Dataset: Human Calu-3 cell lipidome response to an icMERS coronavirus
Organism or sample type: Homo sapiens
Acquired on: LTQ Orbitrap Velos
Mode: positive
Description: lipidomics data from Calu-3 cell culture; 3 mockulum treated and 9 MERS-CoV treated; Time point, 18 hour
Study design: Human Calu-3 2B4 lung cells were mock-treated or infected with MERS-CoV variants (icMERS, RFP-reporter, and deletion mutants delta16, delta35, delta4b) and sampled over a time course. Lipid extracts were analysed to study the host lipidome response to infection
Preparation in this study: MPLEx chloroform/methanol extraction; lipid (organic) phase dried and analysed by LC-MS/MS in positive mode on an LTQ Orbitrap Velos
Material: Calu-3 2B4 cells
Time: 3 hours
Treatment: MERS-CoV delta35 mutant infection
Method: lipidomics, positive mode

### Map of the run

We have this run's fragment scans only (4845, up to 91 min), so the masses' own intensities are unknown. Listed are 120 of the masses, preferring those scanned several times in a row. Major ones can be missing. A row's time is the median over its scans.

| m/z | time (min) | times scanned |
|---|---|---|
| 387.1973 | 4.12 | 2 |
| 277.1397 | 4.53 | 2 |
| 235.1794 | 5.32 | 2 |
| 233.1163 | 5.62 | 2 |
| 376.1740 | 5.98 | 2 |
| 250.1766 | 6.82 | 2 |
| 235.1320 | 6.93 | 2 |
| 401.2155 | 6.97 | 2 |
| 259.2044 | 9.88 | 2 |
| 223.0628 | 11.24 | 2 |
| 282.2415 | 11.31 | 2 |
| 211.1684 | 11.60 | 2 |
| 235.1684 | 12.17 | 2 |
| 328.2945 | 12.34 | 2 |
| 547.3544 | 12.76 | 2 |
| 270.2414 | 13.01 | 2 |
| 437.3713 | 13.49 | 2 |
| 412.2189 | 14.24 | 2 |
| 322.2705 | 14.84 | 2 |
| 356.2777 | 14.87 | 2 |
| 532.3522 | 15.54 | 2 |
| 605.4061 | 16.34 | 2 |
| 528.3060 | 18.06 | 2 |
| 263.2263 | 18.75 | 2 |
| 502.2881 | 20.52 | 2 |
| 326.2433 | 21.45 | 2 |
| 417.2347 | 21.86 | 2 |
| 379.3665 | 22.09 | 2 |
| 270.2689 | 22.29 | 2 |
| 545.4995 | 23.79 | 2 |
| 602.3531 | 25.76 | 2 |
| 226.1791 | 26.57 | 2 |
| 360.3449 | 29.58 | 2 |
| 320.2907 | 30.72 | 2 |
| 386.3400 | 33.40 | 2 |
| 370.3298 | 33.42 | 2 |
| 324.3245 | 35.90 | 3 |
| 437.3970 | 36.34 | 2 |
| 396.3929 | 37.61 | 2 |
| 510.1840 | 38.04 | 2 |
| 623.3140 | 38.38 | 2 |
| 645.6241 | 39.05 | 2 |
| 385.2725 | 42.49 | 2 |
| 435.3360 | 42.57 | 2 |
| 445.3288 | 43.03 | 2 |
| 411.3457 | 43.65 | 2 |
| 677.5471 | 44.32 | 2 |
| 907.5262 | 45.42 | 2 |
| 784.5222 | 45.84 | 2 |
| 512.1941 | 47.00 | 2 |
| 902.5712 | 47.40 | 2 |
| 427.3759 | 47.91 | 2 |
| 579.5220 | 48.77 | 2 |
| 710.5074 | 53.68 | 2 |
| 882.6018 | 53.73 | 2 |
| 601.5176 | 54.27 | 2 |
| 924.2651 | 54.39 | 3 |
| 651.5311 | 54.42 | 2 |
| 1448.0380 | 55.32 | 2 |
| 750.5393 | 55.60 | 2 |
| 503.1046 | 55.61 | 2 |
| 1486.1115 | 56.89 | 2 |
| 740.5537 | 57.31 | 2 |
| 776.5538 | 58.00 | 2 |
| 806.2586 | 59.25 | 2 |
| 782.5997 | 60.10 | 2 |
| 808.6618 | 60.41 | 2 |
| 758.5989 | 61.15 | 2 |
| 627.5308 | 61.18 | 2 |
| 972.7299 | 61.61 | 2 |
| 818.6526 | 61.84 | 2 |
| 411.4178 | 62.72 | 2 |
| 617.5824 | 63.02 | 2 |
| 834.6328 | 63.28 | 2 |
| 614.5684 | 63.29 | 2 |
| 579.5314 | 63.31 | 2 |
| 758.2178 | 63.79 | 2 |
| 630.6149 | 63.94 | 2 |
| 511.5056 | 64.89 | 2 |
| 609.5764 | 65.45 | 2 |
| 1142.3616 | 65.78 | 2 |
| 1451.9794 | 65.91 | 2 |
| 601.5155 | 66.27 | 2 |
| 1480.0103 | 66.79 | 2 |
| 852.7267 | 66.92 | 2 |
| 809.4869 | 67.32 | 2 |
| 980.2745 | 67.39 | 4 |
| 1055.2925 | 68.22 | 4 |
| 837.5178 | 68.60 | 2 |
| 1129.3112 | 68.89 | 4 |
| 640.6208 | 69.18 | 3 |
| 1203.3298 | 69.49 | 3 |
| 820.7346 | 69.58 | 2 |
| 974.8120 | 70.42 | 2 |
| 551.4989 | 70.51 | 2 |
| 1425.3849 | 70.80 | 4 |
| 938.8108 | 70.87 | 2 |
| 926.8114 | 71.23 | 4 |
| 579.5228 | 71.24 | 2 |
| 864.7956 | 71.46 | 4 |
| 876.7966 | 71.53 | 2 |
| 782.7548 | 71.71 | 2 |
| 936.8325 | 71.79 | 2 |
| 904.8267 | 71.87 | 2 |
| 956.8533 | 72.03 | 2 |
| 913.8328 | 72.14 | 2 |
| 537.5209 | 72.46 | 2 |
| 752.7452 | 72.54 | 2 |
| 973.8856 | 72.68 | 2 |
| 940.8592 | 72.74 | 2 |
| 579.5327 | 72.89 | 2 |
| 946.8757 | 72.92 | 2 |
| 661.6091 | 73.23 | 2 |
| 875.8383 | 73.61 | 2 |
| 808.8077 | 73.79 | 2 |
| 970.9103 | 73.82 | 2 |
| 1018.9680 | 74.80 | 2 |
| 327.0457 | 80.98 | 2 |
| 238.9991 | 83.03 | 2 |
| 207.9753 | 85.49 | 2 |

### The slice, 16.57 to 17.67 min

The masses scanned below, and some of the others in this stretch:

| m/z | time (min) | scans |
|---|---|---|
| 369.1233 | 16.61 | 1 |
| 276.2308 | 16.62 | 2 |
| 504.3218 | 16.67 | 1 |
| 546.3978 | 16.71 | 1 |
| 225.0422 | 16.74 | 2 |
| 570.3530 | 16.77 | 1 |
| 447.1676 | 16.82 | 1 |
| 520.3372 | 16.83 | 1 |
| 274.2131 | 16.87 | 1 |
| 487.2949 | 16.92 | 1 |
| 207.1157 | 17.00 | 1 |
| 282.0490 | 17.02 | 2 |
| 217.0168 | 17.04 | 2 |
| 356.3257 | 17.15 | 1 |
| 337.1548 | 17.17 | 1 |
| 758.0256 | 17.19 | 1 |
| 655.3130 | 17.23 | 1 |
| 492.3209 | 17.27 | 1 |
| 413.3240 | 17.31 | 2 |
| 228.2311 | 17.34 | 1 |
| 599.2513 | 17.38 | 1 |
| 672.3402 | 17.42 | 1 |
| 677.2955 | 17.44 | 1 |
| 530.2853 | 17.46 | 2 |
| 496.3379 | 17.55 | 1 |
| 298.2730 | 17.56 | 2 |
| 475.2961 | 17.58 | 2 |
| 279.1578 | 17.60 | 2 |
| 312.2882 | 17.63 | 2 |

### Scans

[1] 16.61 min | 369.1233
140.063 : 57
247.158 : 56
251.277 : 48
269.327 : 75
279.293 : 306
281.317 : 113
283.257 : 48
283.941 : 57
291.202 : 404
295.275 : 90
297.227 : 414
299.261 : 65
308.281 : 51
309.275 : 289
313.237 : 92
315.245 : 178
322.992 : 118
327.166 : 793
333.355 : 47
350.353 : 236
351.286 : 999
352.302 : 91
Ion formula probably C21H22O4P+. This scan alone may not settle the call.

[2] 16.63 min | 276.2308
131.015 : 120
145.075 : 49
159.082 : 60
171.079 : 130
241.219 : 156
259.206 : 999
Ion formula probably C18H30NO+. Estimated probability 0.73.
Peaks: 259.206 = C18H27O+ (NH3 lost)

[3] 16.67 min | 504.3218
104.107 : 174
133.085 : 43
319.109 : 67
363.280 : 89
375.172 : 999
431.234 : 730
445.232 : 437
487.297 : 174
Ion formula probably C29H47NO4P+. Estimated probability 0.59.
Possible structures for C29H43O4P [M+NH4]+ (probability): CC(C)(C)c1cc2c(c(C(C)(C)C)c1)OP(=O)(O)Oc1c(cc(C(C)(C)C)cc1C(C)(C)C)C2 0.47 | something else 0.53
Peaks: 319.109 = C17H20O4P+ | 375.172 = C21H28O4P+ | 431.234 = C25H36O4P+ (C4H11N lost) | 487.297 = C29H44O4P+ (NH3 lost)

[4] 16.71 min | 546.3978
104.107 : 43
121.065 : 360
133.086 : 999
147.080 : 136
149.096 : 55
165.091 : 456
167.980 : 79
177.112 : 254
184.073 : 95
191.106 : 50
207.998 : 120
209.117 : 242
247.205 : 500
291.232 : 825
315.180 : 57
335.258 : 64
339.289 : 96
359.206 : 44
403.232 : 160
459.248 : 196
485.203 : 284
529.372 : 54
Tentatively CCCCCCCCCc1ccc(OCCOCCOCCOCCOCCOCCOCCO)cc1 or a related isomer (C29H52O8, [M+NH4]+). Estimated probability 0.51.
Possible structures for C29H52O8 [M+NH4]+ (probability): CCCCCCCCCc1ccc(OCCOCCOCCOCCOCCOCCOCCO)cc1 0.21 | CCCCCCC(C)(C)c1ccc(OCCOCCOCCOCCOCCOCCOCCO)cc1 0.17 | something else 0.62
Peaks: 121.065 = C8H9O+ | 147.080 = C10H11O+ | 149.096 = C10H13O+ | 165.091 = C10H13O2+ | 191.106 = C12H15O2+ | 209.117 = C12H17O3+ | 247.205 = C17H27O+ | 291.232 = C19H31O2+ | 315.180 = C16H27O6+ | 339.289 = C21H39O3+ | 359.206 = C18H31O7+ | 403.232 = C20H35O8+ | 529.372 = C29H53O8+ (NH3 lost)

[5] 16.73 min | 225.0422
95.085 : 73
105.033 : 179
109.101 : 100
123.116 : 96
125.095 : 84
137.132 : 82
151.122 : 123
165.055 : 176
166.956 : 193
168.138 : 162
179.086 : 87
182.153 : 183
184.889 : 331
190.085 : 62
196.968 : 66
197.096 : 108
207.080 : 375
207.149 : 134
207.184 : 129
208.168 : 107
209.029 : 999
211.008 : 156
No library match. Formula: undetermined.

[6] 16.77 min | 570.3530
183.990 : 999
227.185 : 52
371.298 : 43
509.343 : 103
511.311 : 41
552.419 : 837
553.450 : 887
The ion is C30H53NO7P+. This scan alone may not settle the call. Much of the strong signal is not assigned to this ion.

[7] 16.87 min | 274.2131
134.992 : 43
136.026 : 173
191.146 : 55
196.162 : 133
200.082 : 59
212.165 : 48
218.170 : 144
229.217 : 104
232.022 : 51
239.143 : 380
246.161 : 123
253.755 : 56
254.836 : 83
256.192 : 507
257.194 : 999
The ion is C16H29NNaO+. This ion alone may not settle the call. Much of the strong signal is not assigned to this ion.

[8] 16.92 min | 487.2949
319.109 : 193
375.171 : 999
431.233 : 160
[M+H]+ of C29H43O4P; best candidate, uncertain: CC(C)(C)c1cc2c(c(C(C)(C)C)c1)OP(=O)(O)Oc1c(cc(C(C)(C)C)cc1C(C)(C)C)C2. Estimated probability 0.54.
Possible structures for C29H43O4P [M+H]+ (probability): CC(C)(C)c1cc2c(c(C(C)(C)C)c1)OP(=O)(O)Oc1c(cc(C(C)(C)C)cc1C(C)(C)C)C2 0.54 | CC(C)(C)c1ccc2c(C(C)(C)C)c1Cc1c(C(C)(C)C)ccc(c1C(C)(C)C)OP(=O)(O)O2 0.04 | COP1(=O)Oc2c(cc(C(C)(C)C)cc2C(C)(C)C)-c2cc(C(C)(C)C)cc(C(C)(C)C)c2O1 0.04 | CC(C)(C)c1cc2c(c(C(C)(C)C)c1)Cc1c(cc(C(C)(C)C)cc1C(C)(C)C)OP(=O)(O)O2 0.04 | something else 0.34
Peaks: 319.109 = C17H20O4P+ | 375.171 = C21H28O4P+ | 431.233 = C25H36O4P+ (C4H8 lost)

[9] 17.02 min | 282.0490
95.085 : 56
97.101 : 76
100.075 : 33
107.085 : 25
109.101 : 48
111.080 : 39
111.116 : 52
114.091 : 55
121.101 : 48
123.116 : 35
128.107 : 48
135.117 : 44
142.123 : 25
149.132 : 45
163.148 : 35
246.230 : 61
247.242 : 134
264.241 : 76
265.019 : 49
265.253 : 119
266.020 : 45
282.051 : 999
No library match. Formula: undetermined.

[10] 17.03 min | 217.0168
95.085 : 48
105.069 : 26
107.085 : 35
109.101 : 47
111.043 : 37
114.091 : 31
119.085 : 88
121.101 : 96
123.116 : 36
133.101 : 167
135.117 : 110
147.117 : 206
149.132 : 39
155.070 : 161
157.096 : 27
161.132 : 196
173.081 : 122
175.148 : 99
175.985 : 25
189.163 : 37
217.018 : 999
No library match. Formula: undetermined.

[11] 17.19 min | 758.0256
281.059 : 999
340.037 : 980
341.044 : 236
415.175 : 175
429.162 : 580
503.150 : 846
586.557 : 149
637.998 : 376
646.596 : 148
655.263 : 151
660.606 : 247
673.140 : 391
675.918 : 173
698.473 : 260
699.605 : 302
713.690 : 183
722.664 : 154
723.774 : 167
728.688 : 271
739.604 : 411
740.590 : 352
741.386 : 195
Likely siloxane background ion. This scan alone may not settle the call. Estimated probability 0.93.

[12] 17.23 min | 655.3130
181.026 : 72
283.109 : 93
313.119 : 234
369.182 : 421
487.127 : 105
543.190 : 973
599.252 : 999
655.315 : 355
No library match. Formula candidates: C40H44N2NaO5+, score 0.19. Mass differences fit C4H8 to 599.252.

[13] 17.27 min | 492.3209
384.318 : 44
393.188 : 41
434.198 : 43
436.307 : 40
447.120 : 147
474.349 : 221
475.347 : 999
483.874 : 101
Ion formula probably C28H47NO4P+. This ion alone may not settle the call. Much of the strong signal is not assigned to this ion.

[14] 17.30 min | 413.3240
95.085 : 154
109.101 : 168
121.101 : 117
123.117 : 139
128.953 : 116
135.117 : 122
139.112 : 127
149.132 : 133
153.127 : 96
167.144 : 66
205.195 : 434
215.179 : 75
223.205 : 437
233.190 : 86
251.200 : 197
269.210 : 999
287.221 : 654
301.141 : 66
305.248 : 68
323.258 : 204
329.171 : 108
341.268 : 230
Ion formula probably C24H45O5+. Estimated probability 0.81.
Peaks: 95.085 = C7H11+ | 109.101 = C8H13+ | 121.101 = C9H13+ | 123.117 = C9H15+ | 135.117 = C10H15+ | 139.112 = C9H15O+ | 149.132 = C11H17+ | 153.127 = C10H17O+ | 167.144 = C11H19O+ | 205.195 = C15H25+ | 215.179 = C16H23+ | 223.205 = C15H27O+ | 251.200 = C16H27O2+ | 269.210 = C16H29O3+ | 287.221 = C16H31O4+ | 323.258 = C20H35O3+ (C4H10O2 lost) | 341.268 = C20H37O4+ (C4H8O lost)

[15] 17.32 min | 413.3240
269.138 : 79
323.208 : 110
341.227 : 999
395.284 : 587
Ion formula probably C24H45O5+. This scan alone may not settle the call. Much of the strong signal is not assigned to this ion.

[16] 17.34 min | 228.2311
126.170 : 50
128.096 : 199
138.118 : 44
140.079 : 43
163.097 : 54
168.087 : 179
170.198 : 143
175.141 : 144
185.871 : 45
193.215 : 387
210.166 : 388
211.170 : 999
Ion formula probably C14H30NO+. This scan alone may not settle the call. Much of the strong signal is not assigned to this ion.

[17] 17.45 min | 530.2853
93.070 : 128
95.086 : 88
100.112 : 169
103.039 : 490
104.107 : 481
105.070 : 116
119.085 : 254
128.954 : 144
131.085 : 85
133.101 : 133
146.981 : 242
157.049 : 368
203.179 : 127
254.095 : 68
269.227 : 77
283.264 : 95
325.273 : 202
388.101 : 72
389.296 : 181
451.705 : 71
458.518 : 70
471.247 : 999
C26H45NO8P+; most likely C26H44NO8P as [M+H]+. No structure assigned. Estimated probability 0.89. Likely class: Glycerophospholipids. This scan alone may not settle the call.
Possible structures for C26H44NO8P [M+H]+ (probability): CCCCCC=CCC=CCC=CCC=CCCCC(=O)OCC(COP(=O)(O)OCCN)OC=O (in silico) 0.05 | CCCCCC=CCC=CCC=CCC=CCCCC(=O)OC(COC=O)COP(=O)(O)OCCN (in silico) 0.05 | something else 0.90
Peaks: 93.070 = C7H9+ | 95.086 = C7H11+ | 100.112 = C6H14N+ | 103.039 = C4H7O3+ | 104.107 = C5H14NO+ | 105.070 = C8H9+ | 119.085 = C9H11+ | 131.085 = C10H11+ | 133.101 = C10H13+ | 157.049 = C7H9O4+ | 203.179 = C15H23+ | 254.095 = C19H12N+ | 269.227 = C20H29+ | 283.264 = C18H35O2+ | 325.273 = C20H37O3+

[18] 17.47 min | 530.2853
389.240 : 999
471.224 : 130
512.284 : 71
The ion is C26H45NO8P+. This scan alone may not settle the call.

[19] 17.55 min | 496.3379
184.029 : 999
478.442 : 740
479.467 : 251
Ion formula probably C24H51NO7P+. This scan alone may not settle the call.

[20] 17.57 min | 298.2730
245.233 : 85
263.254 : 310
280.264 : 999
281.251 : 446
Ion formula probably C18H36NO2+. This ion alone may not settle the call. Estimated probability 0.69.
Peaks: 280.264 = C18H34NO+ (H2O lost)

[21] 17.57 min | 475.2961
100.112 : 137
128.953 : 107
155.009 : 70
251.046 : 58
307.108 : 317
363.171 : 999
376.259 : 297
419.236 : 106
C28H44O4P+; most likely C28H43O4P as [M+H]+. No structure assigned. This scan alone may not settle the call. Estimated probability 0.86.
Possible structures for C28H43O4P [M+H]+ (probability): bis(2,4-ditert-butylphenyl) hydrogen phosphate, CC(C)(C)c1ccc(OP(=O)(O)Oc2ccc(C(C)(C)C)cc2C(C)(C)C)c(C(C)(C)C)c1 0.47 | something else 0.53
Peaks: 251.046 = C12H12O4P+ | 307.108 = C16H20O4P+ | 363.171 = C20H28O4P+ | 419.236 = C24H36O4P+ (C4H8 lost)

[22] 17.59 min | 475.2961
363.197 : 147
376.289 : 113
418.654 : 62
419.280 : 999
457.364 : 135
Ion formula probably C28H44O4P+. This scan alone may not settle the call. Much of the strong signal is not assigned to this ion.

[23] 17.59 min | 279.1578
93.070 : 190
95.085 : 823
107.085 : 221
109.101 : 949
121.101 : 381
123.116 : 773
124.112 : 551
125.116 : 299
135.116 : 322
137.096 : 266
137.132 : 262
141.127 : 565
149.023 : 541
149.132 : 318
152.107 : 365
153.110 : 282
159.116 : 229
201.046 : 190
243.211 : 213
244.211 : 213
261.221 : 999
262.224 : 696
C16H23O4+; most likely C16H22O4 as [M+H]+. No structure assigned. Estimated probability 0.91.
Peaks: 93.070 = C7H9+ | 95.085 = C7H11+ | 107.085 = C8H11+ | 109.101 = C8H13+ | 121.101 = C9H13+ | 123.116 = C9H15+ | 135.116 = C10H15+ | 137.096 = C9H13O+ | 137.132 = C10H17+ | 141.127 = C9H17O+ | 149.023 = C8H5O3+ | 149.132 = C11H17+ | 159.116 = C12H15+

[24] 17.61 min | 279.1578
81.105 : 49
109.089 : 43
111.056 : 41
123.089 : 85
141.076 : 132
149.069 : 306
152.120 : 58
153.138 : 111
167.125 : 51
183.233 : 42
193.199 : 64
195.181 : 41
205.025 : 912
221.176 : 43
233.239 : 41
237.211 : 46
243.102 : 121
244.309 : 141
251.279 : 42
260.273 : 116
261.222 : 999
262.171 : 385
The ion is C16H23O4+. This scan alone may not settle the call. Much of the strong signal is not assigned to this ion.

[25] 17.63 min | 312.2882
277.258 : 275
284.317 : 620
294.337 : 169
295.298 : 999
Ion formula probably C19H38NO2+. Much of the strong signal is not assigned to this ion.

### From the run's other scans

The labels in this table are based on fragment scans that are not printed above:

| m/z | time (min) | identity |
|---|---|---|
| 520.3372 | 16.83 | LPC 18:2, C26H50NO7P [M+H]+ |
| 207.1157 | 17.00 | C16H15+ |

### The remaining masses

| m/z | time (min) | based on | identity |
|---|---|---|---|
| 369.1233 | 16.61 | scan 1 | tentatively C21H22O4P+ |
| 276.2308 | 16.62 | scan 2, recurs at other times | tentatively C18H30NO+ (perhaps background, or a peak's tail) |
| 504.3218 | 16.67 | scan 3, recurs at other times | tentatively C29H47NO4P+ (perhaps background, or a peak's tail) |
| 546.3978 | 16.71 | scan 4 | tentatively CCCCCCCCCc1ccc(OCCOCCOCCOCCOCCOCCOCCO)cc1 or an isomer, C29H52O8 [M+NH4]+, usually a lab contaminant |
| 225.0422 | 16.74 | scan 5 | unknown |
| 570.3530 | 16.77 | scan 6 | probably C30H53NO7P+ (the spectrum may be mixed) |
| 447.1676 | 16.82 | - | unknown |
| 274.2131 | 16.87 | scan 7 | probably C16H29NNaO+ (the spectrum may be mixed) |
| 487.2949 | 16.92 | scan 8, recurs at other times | tentatively CC(C)(C)c1cc2c(c(C(C)(C)C)c1)OP(=O)(O)Oc1c(cc(C(C)(C)C)cc1C(C)(C)C)C2, C29H43O4P [M+H]+, usually a lab contaminant (perhaps background, or a peak's tail) |
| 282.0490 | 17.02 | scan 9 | unknown |
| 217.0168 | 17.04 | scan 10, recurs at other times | unknown (perhaps background, or a peak's tail) |
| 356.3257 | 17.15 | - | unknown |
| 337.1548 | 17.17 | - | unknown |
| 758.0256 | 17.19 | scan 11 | probably a siloxane background ion |
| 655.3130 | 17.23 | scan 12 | unknown |
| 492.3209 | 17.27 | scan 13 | tentatively C28H47NO4P+ (the spectrum may be mixed) |
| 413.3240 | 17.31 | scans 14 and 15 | tentatively C24H45O5+ |
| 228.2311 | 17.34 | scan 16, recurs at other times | tentatively C14H30NO+ (the spectrum may be mixed) (perhaps background, or a peak's tail) |
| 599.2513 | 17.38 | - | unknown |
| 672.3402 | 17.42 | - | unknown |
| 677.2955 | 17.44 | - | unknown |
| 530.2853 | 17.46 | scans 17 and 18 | probably C26H44NO8P [M+H]+ |
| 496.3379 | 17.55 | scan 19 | tentatively C24H51NO7P+ |
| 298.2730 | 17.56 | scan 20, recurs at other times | tentatively C18H36NO2+ (perhaps background, or a peak's tail) |
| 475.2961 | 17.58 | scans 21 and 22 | probably C28H43O4P [M+H]+ |
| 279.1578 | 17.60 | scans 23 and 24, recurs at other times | probably C16H22O4 [M+H]+ (perhaps background, or a peak's tail) |
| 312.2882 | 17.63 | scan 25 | tentatively C19H38NO2+ (the spectrum may be mixed) |